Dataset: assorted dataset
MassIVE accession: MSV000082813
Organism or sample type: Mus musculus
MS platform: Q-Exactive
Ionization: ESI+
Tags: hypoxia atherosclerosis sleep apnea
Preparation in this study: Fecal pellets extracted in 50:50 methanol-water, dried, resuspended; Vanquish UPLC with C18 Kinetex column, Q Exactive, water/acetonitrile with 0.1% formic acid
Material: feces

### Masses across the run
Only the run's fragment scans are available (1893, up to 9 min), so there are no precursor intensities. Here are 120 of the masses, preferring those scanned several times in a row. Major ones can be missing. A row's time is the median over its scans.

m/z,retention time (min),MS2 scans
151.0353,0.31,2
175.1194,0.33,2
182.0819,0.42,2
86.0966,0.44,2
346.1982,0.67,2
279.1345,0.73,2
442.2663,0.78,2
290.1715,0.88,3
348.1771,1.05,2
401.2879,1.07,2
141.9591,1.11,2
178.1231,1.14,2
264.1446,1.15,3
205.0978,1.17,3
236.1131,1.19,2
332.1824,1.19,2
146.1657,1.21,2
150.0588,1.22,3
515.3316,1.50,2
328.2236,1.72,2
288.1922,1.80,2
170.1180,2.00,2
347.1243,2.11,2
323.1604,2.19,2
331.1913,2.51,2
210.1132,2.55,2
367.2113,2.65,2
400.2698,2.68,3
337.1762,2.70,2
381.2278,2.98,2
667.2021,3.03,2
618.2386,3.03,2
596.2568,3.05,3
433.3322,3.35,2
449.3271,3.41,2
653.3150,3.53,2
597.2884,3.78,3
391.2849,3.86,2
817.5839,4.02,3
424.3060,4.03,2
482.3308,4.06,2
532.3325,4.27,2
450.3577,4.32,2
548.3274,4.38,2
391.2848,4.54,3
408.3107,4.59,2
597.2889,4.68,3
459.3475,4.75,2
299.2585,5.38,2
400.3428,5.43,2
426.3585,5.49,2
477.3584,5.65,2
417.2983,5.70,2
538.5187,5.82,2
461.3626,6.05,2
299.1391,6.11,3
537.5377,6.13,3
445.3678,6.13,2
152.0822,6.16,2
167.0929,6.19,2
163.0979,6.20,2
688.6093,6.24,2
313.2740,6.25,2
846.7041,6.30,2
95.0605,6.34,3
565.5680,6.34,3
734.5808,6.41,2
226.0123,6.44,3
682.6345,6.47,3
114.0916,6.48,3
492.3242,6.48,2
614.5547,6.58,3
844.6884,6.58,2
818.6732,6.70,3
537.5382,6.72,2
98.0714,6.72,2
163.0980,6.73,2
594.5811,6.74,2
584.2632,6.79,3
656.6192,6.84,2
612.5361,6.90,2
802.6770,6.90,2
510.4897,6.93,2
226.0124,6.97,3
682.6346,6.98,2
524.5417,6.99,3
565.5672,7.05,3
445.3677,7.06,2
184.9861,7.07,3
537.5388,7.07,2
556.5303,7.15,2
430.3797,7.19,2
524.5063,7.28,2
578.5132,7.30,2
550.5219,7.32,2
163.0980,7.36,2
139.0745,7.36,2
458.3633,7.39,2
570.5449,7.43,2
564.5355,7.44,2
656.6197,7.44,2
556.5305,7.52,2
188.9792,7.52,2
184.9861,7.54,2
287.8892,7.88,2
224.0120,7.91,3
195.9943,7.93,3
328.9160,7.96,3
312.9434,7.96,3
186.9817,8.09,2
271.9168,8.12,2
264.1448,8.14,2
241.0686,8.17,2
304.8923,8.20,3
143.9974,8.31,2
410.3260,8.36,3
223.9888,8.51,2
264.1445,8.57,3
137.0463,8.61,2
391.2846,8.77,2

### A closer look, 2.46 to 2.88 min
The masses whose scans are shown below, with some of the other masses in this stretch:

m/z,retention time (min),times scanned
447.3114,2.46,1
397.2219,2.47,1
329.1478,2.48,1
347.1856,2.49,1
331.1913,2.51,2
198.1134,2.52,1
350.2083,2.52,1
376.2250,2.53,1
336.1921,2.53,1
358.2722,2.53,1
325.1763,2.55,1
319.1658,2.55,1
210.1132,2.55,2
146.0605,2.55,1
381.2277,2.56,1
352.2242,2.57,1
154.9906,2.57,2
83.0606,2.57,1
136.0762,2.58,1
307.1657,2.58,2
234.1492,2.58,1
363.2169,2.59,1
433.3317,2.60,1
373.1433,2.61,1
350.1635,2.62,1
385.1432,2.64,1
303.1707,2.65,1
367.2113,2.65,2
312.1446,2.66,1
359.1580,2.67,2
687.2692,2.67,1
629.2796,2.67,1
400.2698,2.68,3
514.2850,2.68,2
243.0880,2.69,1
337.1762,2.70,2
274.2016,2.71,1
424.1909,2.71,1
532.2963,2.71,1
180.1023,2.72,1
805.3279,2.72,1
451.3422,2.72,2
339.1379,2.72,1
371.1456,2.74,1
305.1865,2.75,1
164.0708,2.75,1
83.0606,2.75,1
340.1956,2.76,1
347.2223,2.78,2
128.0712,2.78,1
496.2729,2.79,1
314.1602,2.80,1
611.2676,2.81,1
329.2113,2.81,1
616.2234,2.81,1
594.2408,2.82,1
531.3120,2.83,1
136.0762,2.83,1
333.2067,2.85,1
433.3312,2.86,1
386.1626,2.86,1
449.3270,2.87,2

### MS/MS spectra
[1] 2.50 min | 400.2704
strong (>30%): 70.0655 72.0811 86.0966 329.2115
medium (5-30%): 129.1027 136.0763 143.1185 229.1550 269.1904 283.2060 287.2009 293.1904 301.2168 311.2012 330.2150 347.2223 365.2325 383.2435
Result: Precursor loses NH3 to 383.2435. Candidate ion formulas, none certain: C21H38NO6+, score 0.77. Assuming C21H38NO6+: peaks explained: 383.2435 C21H35O6+, 365.2325 C21H33O5+, 347.2223 C21H31O4+, 329.2115 C21H29O3+, 311.2012 C21H27O2+, 301.2168 C20H29O2+, 287.2009 C19H27O2+, 283.2060 C20H27O+, 269.1904 C19H25O+.

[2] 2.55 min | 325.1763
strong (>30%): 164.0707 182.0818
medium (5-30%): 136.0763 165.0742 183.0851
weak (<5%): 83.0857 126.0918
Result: The ion is C16H25N2O5+. This ion alone may not settle the call. (p = 0.91).
Peak formulas, by exact mass: 126.0918 C7H12NO+; 136.0763 C8H10NO+; 164.0707 C9H10NO2+; 182.0818 C9H12NO3+

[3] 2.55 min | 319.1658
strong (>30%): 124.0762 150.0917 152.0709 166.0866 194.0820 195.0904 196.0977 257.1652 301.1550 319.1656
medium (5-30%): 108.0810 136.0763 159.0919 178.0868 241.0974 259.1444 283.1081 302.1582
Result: The ion is C17H23N2O4+. (p = 0.98).
Peak formulas, by exact mass: 108.0810 C7H10N+; 124.0762 C7H10NO+; 136.0763 C8H10NO+; 150.0917 C9H12NO+; 152.0709 C8H10NO2+; 159.0919 C10H11N2+; 166.0866 C9H12NO2+; 178.0868 C10H12NO2+; 194.0820 C10H12NO3+; 195.0904 C10H13NO3+•; 196.0977 C10H14NO3+; 241.0974 C14H13N2O2+; 257.1652 C16H21N2O+; 259.1444 C15H19N2O2+; 301.1550 C17H21N2O3+; 319.1656 C17H23N2O4+ (precursor)

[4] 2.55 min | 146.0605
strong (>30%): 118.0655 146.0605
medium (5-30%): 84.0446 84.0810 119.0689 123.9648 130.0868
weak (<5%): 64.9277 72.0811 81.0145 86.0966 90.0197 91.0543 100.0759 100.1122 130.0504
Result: The ion is C9H8NO+. (p = 1.00). Likely class: Indoles and derivatives.
Peak formulas, by exact mass: 91.0543 C7H7+; 118.0655 C8H8N+; 146.0605 C9H8NO+ (precursor)

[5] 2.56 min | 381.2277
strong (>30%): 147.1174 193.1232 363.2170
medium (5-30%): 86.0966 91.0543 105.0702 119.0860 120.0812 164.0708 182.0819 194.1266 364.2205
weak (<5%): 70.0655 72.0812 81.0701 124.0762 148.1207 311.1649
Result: Tentative composition C21H33O6+. This ion alone may not settle the call. (p = 0.84).
Peak formulas, by exact mass: 81.0701 C6H9+; 91.0543 C7H7+; 105.0702 C8H9+; 119.0860 C9H11+; 147.1174 C11H15+; 193.1232 C12H17O2+; 363.2170 C21H31O5+

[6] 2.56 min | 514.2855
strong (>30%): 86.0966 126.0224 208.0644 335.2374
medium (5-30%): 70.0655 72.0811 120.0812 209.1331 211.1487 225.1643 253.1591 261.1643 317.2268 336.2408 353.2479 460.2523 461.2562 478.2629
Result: The ion is C26H44NO7S+. (p = 0.92). Likely class: Steroids and steroid derivatives. A better scan would help confirm this.
Peak formulas, by exact mass: 70.0655 C4H8N+; 72.0811 C4H10N+; 86.0966 C5H12N+; 120.0812 C8H10N+; 126.0224 C2H8NO3S+; 208.0644 C7H14NO4S+; 209.1331 C16H17+; 211.1487 C16H19+; 225.1643 C17H21+; 253.1591 C18H21O+; 261.1643 C20H21+; 317.2268 C24H29+; 335.2374 C24H31O+; 353.2479 C24H33O2+; 460.2523 C26H38NO4S+; 478.2629 C26H40NO5S+

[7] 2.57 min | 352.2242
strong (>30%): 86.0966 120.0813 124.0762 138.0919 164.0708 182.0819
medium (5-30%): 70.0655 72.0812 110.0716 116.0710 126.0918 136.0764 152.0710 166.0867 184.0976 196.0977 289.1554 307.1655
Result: Tentative composition C18H30N3O4+. (p = 0.70).
Peak formulas, by exact mass: 70.0655 C4H8N+; 72.0812 C4H10N+; 86.0966 C5H12N+; 110.0716 C5H8N3+; 116.0710 C5H10NO2+; 120.0813 C8H10N+; 124.0762 C7H10NO+; 126.0918 C7H12NO+; 136.0764 C8H10NO+; 138.0919 C8H12NO+; 152.0710 C8H10NO2+; 164.0708 C9H10NO2+; 166.0867 C9H12NO2+; 182.0819 C9H12NO3+; 184.0976 C9H14NO3+; 196.0977 C10H14NO3+; 289.1554 C16H21N2O3+; 307.1655 C16H23N2O4+

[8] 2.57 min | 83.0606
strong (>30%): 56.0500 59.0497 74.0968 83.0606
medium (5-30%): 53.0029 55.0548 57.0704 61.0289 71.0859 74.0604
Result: Tentatively Fomepizole, Cc1cn[nH]c1 (C4H6N2, [M+H]+). (p = 0.63). Likely class: Azoles.
Peak formulas, by exact mass: 56.0500 C3H6N+; 83.0606 C4H7N2+ (precursor)
Chance of each structure for C4H6N2 [M+H]+: Fomepizole, Cc1cn[nH]c1 0.63; 4-methylimidazole, Cc1cnc[nH]1 0.06; other 0.31

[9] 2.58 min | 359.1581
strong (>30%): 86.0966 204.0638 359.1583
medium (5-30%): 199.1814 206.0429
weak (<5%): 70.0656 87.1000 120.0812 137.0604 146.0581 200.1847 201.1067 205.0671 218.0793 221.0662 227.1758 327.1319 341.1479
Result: Ion C17H24N2NaO5+, likely [M+Na]+ of C17H24N2O5; structure open. (p = 0.78).
Peak formulas, by exact mass: 70.0656 C4H8N+; 86.0966 C5H12N+; 120.0812 C8H10N+; 137.0604 C8H9O2+; 146.0581 C7H9NNaO+; 204.0638 C9H11NNaO3+; 206.0429 C8H9NNaO4+; 218.0793 C10H13NNaO3+; 327.1319 C16H20N2NaO4+; 341.1479 C17H22N2NaO4+; 359.1583 C17H24N2NaO5+ (precursor)

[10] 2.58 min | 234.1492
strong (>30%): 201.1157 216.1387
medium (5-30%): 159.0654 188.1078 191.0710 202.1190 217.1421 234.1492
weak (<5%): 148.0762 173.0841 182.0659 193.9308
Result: The ion is C14H20NO2+. (p = 1.00). Likely class: Indoles and derivatives.
Peak formulas, by exact mass: 188.1078 C12H14NO+; 201.1157 C13H15NO+•; 216.1387 C14H18NO+; 234.1492 C14H20NO2+ (precursor)

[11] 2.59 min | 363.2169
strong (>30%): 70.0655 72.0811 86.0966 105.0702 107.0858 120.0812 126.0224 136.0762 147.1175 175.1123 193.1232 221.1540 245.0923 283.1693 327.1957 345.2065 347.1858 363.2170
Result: Precursor loses H2O to 345.2065, 2 H2O to 327.1957. Small ions: 147.1175 C11H15+, 136.0762 C8H10NO+, 120.0812 C8H10N+, 107.0858 C8H11+, 105.0702 C8H9+, 86.0966 C5H12N+, 72.0811 C4H10N+, 70.0655 C4H8N+. Commonly read as 136.0762 (tyrosine immonium), 120.0812 (phenylalanine immonium), 86.0966 (leucine or isoleucine immonium), though other structures fit.

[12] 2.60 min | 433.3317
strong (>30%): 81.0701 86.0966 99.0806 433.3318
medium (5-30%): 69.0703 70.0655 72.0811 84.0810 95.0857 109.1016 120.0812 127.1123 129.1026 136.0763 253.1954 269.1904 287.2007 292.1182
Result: Small ions: 136.0763 C8H10NO+, 129.1026 C6H13N2O+, 127.1123 C8H15O+, 120.0812 C8H10N+, 109.1016 C8H13+, 99.0806 C6H11O+, 95.0857 C7H11+, 86.0966 C5H12N+, 84.0810 C5H10N+, 81.0701 C6H9+, 72.0811 C4H10N+, 70.0655 C4H8N+, 69.0703 C5H9+. Commonly read as 136.0763 (tyrosine immonium), 120.0812 (phenylalanine immonium), 86.0966 (leucine or isoleucine immonium), though other structures fit.

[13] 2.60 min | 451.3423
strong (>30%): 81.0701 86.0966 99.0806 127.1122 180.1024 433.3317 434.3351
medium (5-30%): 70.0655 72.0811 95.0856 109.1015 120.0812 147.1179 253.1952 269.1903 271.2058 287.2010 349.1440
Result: Precursor loses H2O to 433.3317. Small ions: 147.1179 C11H15+, 127.1122 C8H15O+, 120.0812 C8H10N+, 109.1015 C8H13+, 99.0806 C6H11O+, 95.0856 C7H11+, 86.0966 C5H12N+, 81.0701 C6H9+, 72.0811 C4H10N+, 70.0655 C4H8N+. Commonly read as 86.0966 (leucine or isoleucine immonium), 70.0655 (proline immonium), though other structures fit.

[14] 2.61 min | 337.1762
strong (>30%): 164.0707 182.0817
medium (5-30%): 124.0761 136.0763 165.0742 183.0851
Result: Appears at about the same time as scan 9, and together they fit one molecule, C17H24N2O5, as [M+Na]+ there and [M+H]+ here. The ion is then C17H25N2O5+.
Peak formulas, by exact mass: 124.0761 C7H10NO+; 136.0763 C8H10NO+; 164.0707 C9H10NO2+; 182.0817 C9H12NO3+

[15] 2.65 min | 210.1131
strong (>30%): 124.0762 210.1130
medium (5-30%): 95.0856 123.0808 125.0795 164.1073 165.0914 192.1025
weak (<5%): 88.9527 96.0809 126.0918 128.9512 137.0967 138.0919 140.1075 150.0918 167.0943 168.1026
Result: Ion C11H16NO3+, likely [M+H]+ of C11H15NO3; structure open. (p = 0.78).
Peak formulas, by exact mass: 95.0856 C7H11+; 123.0808 C8H11O+; 124.0762 C7H10NO+; 164.1073 C10H14NO+; 165.0914 C10H13O2+; 192.1025 C11H14NO2+; 210.1130 C11H16NO3+ (precursor)

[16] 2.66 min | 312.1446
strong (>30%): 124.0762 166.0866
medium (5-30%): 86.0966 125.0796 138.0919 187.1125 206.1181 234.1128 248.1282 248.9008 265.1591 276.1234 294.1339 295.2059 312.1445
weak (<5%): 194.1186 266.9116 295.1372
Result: The ion is C15H22NO6+. (p = 0.99).
Peak formulas, by exact mass: 86.0966 C5H12N+; 124.0762 C7H10NO+; 138.0919 C8H12NO+; 166.0866 C9H12NO2+; 187.1125 C13H15O+; 194.1186 C11H16NO2+; 206.1181 C12H16NO2+; 234.1128 C13H16NO3+; 248.1282 C14H18NO3+; 276.1234 C15H18NO4+; 294.1339 C15H20NO5+; 312.1445 C15H22NO6+ (precursor)

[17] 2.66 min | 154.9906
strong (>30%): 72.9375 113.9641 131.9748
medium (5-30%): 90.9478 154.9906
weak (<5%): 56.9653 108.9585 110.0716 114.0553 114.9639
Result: Reads as inorganic or metal-containing ion. (p = 0.80)

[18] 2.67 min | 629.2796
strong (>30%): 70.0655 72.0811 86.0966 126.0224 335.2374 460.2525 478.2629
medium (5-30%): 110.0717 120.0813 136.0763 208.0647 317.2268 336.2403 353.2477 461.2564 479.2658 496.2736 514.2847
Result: Tentative composition C26H49N2O11S2+. (p = 0.62).
Peak formulas, by exact mass: 70.0655 C4H8N+; 72.0811 C4H10N+; 86.0966 C5H12N+; 120.0813 C8H10N+; 126.0224 C2H8NO3S+; 136.0763 C8H10NO+; 208.0647 C7H14NO4S+

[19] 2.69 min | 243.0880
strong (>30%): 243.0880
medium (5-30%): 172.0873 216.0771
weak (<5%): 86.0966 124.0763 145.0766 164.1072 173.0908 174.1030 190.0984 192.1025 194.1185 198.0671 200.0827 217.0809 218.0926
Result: Putatively lumichrome (C12H10N4O2, [M+H]+): Cc1cc2nc3[nH]c(=O)[nH]c(=O)c3nc2cc1C.
Peak formulas, by exact mass: 145.0766 C9H9N2+; 172.0873 C10H10N3+; 198.0671 C11H8N3O+; 200.0827 C11H10N3O+; 216.0771 C11H10N3O2+; 243.0880 C12H11N4O2+ (precursor)

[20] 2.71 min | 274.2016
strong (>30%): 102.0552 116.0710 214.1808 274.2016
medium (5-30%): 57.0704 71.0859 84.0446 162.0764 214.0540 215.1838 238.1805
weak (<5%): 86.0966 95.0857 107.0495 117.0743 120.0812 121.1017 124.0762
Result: Ion C14H28NO4+, likely [M+H]+ of C14H27NO4; structure open. (p = 0.88). Likely class: Carboxylic acids and derivatives.
Peak formulas, by exact mass: 57.0704 C4H9+; 71.0859 C5H11+; 84.0446 C4H6NO+; 102.0552 C4H8NO2+; 116.0710 C5H10NO2+; 120.0812 C8H10N+; 162.0764 C6H12NO4+; 214.1808 C12H24NO2+; 238.1805 C14H24NO2+; 274.2016 C14H28NO4+ (precursor)

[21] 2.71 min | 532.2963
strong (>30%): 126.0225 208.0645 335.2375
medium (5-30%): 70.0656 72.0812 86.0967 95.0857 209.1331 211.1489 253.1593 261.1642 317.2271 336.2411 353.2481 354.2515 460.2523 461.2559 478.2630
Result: Ion C26H46NO8S+, likely [M+H]+ of C26H45NO8S; structure open. (p = 0.96). Likely class: Steroids and steroid derivatives.
Peak formulas, by exact mass: 70.0656 C4H8N+; 72.0812 C4H10N+; 86.0967 C5H12N+; 95.0857 C7H11+; 126.0225 C2H8NO3S+; 208.0645 C7H14NO4S+; 209.1331 C16H17+; 211.1489 C16H19+; 253.1593 C18H21O+; 261.1642 C20H21+; 317.2271 C24H29+; 335.2375 C24H31O+; 353.2481 C24H33O2+; 460.2523 C26H38NO4S+; 478.2630 C26H40NO5S+
Chance of each structure for C26H45NO8S [M+H]+: CC(CCC(=O)NCCS(=O)(=O)O)C1CCC2(O)C3C(O)CC4CC(O)CC(O)C4(C)C3CCC12C 0.04; CC(CCC(=O)NCCS(=O)(=O)O)C1CCC2C3C(O)C(O)C4CC(O)CCC4(C)C3CC(O)C12C (in silico) 0.03; CC(CCC(=O)NCCS(=O)(=O)O)C1C(O)CC2C3C(O)C(O)C4CC(O)CCC4(C)C3CCC21C (in silico) 0.03; other 0.90

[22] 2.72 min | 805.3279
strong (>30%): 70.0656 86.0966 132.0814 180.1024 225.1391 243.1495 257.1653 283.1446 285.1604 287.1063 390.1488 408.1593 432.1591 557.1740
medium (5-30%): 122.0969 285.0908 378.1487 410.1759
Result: Small ions: 132.0814 C9H10N+, 122.0969 C8H12N+, 86.0966 C5H12N+, 70.0656 C4H8N+. Commonly read as 86.0966 (leucine or isoleucine immonium), 70.0656 (proline immonium), though other structures fit.

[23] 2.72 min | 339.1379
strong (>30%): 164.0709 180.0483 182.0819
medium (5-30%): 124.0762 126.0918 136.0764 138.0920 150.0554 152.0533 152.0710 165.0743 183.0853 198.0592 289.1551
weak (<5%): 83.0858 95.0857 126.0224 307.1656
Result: Candidate ion formulas, none certain: C16H23N2O4S+, score 0.64. Top candidate: [M+H]+ of C16H22N2O4S. Assuming C16H23N2O4S+: peaks explained: 289.1551 C16H21N2O3+, 198.0592 C9H12NO2S+, 182.0819 C9H12NO3+, 180.0483 C9H10NOS+, 164.0709 C9H10NO2+, 152.0710 C8H10NO2+, 152.0533 C8H10NS+, 150.0554 C8H8NO2+, 138.0920 C8H12NO+, 136.0764 C8H10NO+, 126.0918 C7H12NO+, 124.0762 C7H10NO+.

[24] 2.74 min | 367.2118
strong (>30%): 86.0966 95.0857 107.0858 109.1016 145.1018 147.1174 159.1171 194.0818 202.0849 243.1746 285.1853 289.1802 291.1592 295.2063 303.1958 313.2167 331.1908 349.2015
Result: Precursor loses H2O to 349.2015, 2 H2O to 331.1908, CH2O2 + H2O to 303.1958. Small ions: 159.1171 C12H15+, 147.1174 C11H15+, 145.1018 C11H13+, 109.1016 C8H13+, 107.0858 C8H11+, 95.0857 C7H11+, 86.0966 C5H12N+. Commonly read as 86.0966 (leucine or isoleucine immonium), though other structures fit.

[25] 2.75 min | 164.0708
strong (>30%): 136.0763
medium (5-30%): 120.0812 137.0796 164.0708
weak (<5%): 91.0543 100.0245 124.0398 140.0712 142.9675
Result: The ion is C9H10NO2+. (p = 0.95).
Peak formulas, by exact mass: 120.0812 C8H10N+; 136.0763 C8H10NO+; 164.0708 C9H10NO2+ (precursor)

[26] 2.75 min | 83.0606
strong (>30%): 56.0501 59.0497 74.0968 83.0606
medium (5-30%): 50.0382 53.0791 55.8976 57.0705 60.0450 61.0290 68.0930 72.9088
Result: Tentatively Fomepizole, Cc1cn[nH]c1 (C4H6N2, [M+H]+).

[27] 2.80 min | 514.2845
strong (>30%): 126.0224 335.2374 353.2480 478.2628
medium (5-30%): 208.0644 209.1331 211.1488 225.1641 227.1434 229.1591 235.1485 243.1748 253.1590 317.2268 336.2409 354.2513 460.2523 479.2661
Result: Elutes with scan 21, and together they fit one molecule, C26H45NO8S, as [M+H]+ there and [M+H-H2O]+ here. So this ion is probably C26H44NO7S+.
Peak formulas, by exact mass: 126.0224 C2H8NO3S+; 208.0644 C7H14NO4S+; 209.1331 C16H17+; 211.1488 C16H19+; 225.1641 C17H21+; 227.1434 C16H19O+; 229.1591 C16H21O+; 235.1485 C18H19+; 243.1748 C17H23O+; 253.1590 C18H21O+; 317.2268 C24H29+; 335.2374 C24H31O+; 353.2480 C24H33O2+; 460.2523 C26H38NO4S+; 478.2628 C26H40NO5S+

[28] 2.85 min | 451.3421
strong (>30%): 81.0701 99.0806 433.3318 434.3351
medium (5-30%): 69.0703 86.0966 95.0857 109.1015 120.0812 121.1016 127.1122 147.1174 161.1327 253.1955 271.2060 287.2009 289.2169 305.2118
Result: Precursor loses H2O to 433.3318. Small ions: 161.1327 C12H17+, 147.1174 C11H15+, 127.1122 C8H15O+, 121.1016 C9H13+, 120.0812 C8H10N+, 109.1015 C8H13+, 99.0806 C6H11O+, 95.0857 C7H11+, 86.0966 C5H12N+, 81.0701 C6H9+, 69.0703 C5H9+. Commonly read as 86.0966 (leucine or isoleucine immonium), though other structures fit.

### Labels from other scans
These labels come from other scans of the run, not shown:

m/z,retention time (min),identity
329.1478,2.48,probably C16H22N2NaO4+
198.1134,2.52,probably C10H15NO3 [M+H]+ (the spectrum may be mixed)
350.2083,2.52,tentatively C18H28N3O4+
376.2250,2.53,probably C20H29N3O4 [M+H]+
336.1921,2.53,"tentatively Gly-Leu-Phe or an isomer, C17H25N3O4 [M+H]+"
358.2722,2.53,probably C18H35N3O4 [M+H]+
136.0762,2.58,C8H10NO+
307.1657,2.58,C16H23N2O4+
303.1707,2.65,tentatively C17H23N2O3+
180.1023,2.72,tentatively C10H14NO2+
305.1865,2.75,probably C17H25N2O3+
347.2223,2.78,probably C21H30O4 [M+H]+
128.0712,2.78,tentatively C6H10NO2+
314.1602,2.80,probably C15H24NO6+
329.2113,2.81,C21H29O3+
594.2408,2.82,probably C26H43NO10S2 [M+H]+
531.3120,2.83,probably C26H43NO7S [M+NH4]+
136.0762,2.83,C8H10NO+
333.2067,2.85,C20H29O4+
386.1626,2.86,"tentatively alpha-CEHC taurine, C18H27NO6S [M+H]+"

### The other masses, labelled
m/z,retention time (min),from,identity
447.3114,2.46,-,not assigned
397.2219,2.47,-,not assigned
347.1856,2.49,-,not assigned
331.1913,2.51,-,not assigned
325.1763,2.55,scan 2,probably C16H25N2O5+
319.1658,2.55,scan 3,C17H23N2O4+
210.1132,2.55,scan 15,probably C11H15NO3 [M+H]+
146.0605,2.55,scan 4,C9H8NO+
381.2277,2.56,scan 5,tentatively C21H33O6+
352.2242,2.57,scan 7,tentatively C18H30N3O4+
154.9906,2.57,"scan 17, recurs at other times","probably an inorganic or metal-containing ion (perhaps background, or a peak's tail)"
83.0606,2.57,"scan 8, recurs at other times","tentatively Fomepizole, C4H6N2 [M+H]+ (perhaps background, or a peak's tail)"
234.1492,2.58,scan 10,C14H20NO2+
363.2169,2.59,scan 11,not assigned
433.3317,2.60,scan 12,not assigned
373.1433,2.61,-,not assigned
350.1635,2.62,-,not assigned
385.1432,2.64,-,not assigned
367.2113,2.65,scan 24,not assigned
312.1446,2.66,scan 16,C15H22NO6+
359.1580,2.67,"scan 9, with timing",probably [M+Na]+ of the molecule that gives 337.1762 (C17H24N2O5)
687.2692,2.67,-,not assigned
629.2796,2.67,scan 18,tentatively C26H49N2O11S2+
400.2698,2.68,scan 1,not assigned
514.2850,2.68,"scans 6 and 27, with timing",probably [M+H-H2O]+ of the molecule that gives 532.2963 (C26H45NO8S)
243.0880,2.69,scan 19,"putatively lumichrome, C12H10N4O2 [M+H]+"
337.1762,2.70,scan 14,probably C17H24N2O5 [M+H]+
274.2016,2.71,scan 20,probably C14H27NO4 [M+H]+
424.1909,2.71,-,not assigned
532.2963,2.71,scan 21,probably C26H45NO8S [M+H]+
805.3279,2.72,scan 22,not assigned
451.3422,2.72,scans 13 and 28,not assigned
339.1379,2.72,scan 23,not assigned
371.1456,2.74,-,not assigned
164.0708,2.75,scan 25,C9H10NO2+
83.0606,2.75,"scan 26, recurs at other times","tentatively Fomepizole, C4H6N2 [M+H]+ (perhaps background, or a peak's tail)"
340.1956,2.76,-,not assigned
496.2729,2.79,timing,probably [M+H-H2O]+ of the molecule that gives 531.3120 (C26H43NO7S)
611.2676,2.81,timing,probably [M+NH4]+ of the molecule that gives 594.2408 (C26H43NO10S2)
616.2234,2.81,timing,probably [M+Na]+ of the molecule that gives 594.2408 (C26H43NO10S2)
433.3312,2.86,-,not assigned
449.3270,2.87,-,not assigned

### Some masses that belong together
- At 2.70 min, 2 masses probably come from one molecule, C17H24N2O5: 337.1762 [M+H]+ and 359.1580 [M+Na]+.
- At 2.71 min, 2 masses probably come from one molecule, C26H45NO8S: 532.2963 [M+H]+ and 514.2850 [M+H-H2O]+.
- At 2.82 min, 3 masses probably come from one molecule, C26H43NO10S2: 594.2408 [M+H]+, 616.2234 [M+Na]+ and 611.2676 [M+NH4]+.
- At 2.83 min, 2 masses probably come from one molecule, C26H43NO7S: 531.3120 [M+NH4]+ and 496.2729 [M+H-H2O]+.